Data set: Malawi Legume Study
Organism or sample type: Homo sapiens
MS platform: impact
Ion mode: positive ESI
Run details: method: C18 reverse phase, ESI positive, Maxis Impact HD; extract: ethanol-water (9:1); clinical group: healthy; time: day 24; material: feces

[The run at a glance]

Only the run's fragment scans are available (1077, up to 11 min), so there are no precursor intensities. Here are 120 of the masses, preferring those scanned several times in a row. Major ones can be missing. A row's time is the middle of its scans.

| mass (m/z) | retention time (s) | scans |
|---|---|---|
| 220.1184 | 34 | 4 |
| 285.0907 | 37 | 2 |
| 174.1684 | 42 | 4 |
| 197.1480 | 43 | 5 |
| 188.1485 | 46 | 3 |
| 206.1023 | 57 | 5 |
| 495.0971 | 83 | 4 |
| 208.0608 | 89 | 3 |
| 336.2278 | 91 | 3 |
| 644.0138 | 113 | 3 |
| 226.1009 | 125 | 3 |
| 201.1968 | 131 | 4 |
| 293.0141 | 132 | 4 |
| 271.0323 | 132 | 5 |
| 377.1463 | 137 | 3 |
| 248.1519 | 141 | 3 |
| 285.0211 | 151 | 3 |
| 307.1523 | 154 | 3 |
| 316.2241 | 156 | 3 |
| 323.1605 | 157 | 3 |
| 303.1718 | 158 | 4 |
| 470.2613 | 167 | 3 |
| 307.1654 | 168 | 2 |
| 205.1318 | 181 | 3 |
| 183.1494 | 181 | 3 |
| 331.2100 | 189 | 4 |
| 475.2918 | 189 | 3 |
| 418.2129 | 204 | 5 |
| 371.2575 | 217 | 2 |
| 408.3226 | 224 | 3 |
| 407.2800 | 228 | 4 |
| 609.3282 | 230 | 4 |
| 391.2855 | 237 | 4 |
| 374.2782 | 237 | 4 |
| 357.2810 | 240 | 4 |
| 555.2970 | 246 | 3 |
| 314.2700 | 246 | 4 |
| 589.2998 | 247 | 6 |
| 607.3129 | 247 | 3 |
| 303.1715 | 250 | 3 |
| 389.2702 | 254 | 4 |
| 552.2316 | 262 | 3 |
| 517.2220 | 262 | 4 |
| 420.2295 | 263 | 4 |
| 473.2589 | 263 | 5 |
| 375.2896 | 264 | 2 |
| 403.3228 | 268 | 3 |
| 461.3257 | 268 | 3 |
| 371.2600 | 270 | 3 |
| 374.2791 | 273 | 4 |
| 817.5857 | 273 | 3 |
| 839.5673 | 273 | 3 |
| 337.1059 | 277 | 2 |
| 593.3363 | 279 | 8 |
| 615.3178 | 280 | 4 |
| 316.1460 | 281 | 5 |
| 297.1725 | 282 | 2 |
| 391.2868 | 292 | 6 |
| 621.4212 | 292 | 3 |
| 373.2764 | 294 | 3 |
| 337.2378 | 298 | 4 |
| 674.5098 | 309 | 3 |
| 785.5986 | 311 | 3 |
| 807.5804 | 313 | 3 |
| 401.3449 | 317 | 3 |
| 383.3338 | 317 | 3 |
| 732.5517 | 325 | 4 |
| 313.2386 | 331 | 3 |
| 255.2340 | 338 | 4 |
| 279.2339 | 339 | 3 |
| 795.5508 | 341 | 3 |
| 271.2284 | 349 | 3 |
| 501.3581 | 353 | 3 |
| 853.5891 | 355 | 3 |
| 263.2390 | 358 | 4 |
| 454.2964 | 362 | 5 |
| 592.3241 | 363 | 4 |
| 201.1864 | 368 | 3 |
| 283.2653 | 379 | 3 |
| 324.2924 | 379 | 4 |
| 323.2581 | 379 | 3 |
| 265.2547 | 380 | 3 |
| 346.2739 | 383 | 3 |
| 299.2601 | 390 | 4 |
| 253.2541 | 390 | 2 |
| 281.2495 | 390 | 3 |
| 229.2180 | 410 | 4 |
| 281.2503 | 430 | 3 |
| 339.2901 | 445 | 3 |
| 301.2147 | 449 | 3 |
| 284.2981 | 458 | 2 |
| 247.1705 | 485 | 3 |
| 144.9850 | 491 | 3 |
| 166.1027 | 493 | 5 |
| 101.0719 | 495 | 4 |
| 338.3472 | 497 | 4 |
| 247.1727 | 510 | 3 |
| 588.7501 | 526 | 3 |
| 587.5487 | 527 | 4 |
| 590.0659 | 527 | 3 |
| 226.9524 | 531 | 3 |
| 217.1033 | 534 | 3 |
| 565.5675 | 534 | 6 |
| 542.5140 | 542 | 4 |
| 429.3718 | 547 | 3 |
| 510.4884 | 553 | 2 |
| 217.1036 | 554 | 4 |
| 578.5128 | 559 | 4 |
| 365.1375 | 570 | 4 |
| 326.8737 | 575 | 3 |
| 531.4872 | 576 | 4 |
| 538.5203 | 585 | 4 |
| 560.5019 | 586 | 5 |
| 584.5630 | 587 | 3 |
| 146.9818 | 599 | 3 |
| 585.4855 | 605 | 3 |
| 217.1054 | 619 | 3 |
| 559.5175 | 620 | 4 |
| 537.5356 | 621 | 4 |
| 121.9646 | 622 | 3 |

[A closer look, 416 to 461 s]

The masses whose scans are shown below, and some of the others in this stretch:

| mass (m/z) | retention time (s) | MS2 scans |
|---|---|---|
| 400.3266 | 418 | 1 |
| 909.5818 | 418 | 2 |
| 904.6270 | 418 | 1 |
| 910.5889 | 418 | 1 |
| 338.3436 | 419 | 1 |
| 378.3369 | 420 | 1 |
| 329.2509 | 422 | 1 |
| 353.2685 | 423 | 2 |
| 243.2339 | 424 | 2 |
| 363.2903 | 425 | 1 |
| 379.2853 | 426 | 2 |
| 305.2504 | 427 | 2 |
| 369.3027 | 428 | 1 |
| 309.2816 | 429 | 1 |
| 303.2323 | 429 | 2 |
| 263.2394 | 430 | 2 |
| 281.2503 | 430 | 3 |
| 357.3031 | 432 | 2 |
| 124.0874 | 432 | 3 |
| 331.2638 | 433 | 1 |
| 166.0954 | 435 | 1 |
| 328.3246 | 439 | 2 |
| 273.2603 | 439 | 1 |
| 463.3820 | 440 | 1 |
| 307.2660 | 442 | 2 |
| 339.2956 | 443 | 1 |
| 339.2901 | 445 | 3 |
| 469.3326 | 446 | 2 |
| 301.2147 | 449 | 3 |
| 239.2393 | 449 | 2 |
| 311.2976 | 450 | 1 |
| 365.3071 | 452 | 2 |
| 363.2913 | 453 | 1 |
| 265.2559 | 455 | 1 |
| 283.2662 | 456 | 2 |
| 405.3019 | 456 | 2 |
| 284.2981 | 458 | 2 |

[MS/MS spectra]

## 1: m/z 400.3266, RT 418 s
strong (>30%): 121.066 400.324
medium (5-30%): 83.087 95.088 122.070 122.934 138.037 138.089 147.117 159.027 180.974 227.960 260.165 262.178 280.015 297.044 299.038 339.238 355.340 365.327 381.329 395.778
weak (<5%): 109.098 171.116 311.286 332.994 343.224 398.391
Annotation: Ion formula probably C26H42NO2+. Confidence 0.55.
Peak assignments: 400.324 C26H42NO2+ (precursor); 262.178 C16H24NO2+ (loss of C10H18); 260.165 C16H22NO2+ (loss of C10H20); 171.116 C13H15+; 147.117 C11H15+; 121.066 C8H9O+; 83.087 C6H11+

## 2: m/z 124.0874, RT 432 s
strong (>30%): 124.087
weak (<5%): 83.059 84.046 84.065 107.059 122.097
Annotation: Ion formula C6H10N3+; adduct and structure open.

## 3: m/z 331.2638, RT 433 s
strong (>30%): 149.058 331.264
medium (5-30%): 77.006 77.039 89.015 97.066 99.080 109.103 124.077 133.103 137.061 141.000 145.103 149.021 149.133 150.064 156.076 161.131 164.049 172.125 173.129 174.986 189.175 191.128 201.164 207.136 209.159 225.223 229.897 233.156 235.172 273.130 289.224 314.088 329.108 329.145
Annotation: Ion formula C22H35O2+; adduct and structure open. A better scan would help confirm this.

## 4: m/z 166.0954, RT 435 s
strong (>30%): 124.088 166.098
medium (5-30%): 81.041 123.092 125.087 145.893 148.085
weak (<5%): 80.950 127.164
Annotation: Precursor loses H2O to 148.085. Formula: undetermined. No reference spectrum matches.

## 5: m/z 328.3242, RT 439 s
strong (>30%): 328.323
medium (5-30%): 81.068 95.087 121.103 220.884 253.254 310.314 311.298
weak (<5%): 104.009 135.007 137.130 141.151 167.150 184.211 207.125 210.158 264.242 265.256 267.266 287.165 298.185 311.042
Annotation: Ion formula C20H42NO2+; adduct and structure open.

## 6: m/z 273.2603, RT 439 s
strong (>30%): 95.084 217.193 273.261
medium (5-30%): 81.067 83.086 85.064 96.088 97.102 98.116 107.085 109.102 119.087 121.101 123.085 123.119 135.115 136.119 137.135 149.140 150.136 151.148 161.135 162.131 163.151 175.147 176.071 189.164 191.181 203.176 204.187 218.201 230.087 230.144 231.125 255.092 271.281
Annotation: Candidate ion formulas, none certain: C20H33+ 0.64. If C20H33+: fragments: 217.193 C16H25+, 191.181 C14H23+, 189.164 C14H21+, 175.147 C13H19+, 151.148 C11H19+, 135.115 C10H15+, 121.101 C9H13+, 119.087 C9H11+, 109.102 C8H13+, 107.085 C8H11+, 97.102 C7H13+, 95.084 C7H11+, 83.086 C6H11+. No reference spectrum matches.

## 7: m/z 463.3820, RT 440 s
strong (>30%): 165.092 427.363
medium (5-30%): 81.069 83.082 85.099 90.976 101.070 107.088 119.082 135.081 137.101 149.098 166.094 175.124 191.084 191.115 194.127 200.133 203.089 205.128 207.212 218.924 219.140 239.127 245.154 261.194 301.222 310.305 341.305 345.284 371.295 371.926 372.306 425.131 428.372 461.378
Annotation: Ion formula probably C29H51O4+.

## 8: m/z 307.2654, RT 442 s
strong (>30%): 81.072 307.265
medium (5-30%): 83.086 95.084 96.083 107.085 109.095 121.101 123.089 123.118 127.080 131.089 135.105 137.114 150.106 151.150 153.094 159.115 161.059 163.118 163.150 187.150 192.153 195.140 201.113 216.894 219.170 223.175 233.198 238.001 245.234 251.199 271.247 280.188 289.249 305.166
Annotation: Ion formula C20H35O2+; adduct and structure open.

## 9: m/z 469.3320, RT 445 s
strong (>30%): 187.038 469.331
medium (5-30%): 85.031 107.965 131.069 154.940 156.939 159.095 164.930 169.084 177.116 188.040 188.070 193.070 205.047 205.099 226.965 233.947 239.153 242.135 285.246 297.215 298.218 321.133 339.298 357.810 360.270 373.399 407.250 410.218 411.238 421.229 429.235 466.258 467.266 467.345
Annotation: Ion formula probably C30H45O4+. A better scan would help confirm this.

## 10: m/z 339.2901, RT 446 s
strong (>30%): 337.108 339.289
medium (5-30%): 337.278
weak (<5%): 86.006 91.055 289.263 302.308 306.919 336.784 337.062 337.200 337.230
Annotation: Ion formula probably C21H39O3+. A better scan would help confirm this.

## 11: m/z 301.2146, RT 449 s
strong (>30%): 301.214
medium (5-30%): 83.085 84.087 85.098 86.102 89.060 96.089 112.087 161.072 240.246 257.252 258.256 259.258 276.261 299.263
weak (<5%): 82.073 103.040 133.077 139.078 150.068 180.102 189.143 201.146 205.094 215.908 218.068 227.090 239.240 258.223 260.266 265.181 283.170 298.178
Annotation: Ion formula probably C20H29O2+. A better scan would help confirm this.

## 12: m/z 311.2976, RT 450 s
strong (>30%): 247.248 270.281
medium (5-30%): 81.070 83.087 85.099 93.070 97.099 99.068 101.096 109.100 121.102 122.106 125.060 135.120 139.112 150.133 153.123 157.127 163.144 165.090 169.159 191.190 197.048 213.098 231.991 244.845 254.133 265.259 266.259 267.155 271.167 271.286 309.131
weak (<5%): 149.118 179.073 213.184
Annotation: Ion formula C20H39O2+; adduct and structure open. A better scan would help confirm this. Much of the strong signal is not assigned to this ion.

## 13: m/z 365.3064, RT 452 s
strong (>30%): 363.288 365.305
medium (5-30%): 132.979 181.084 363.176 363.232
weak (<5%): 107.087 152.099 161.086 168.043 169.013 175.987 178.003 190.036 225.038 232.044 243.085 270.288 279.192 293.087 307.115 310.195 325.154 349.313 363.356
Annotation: Ion formula probably C23H41O3+. A better scan would help confirm this.

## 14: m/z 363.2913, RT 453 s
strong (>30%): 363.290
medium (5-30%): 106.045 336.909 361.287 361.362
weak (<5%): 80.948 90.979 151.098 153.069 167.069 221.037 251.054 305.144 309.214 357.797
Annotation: Ion formula probably C21H40NaO3+. Another ion of the same compound would help confirm this.

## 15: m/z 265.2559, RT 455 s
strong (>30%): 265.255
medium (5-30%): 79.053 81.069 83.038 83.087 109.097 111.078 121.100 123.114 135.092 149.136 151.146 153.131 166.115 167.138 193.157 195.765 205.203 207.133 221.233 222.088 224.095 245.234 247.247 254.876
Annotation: Ion formula probably C18H33O+.

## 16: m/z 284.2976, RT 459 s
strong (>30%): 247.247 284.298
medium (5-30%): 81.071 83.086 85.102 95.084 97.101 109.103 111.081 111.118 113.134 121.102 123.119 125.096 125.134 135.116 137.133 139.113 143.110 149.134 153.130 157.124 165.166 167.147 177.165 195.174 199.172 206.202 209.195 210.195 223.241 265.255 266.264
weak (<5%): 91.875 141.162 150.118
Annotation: Ion formula C18H38NO+; adduct and structure open.

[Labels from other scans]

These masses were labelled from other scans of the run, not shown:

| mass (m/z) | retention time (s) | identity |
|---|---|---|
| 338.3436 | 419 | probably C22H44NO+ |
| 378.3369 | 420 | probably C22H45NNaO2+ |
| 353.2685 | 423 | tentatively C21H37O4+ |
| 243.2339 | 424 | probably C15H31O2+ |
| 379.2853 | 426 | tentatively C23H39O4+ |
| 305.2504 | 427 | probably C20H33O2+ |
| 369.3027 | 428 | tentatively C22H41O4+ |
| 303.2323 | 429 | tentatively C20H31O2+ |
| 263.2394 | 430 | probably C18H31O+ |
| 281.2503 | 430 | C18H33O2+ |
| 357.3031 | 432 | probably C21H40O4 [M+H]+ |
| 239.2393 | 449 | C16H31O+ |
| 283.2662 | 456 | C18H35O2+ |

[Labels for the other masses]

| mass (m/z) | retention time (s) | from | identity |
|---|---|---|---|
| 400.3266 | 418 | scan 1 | tentatively C26H42NO2+ |
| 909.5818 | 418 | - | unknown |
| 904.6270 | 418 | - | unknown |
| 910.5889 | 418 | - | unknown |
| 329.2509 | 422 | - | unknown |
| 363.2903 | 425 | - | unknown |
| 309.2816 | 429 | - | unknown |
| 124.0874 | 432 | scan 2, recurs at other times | probably C6H10N3+ (perhaps background, or a peak's tail) |
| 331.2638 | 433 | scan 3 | probably C22H35O2+ |
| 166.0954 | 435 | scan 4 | unknown |
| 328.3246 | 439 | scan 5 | probably C20H42NO2+ |
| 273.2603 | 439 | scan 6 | unknown |
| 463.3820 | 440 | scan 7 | tentatively C29H51O4+ |
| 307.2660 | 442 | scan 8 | probably C20H35O2+ |
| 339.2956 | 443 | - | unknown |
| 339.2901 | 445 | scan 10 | tentatively C21H39O3+ |
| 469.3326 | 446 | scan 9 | tentatively C30H45O4+ |
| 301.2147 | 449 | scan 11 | tentatively C20H29O2+ |
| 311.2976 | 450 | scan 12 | probably C20H39O2+ (the spectrum may be mixed) |
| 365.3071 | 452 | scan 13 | tentatively C23H41O3+ |
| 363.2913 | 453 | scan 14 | tentatively C21H40NaO3+ |
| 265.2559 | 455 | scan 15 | tentatively C18H33O+ |
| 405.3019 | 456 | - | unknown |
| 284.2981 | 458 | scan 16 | probably C18H38NO+ |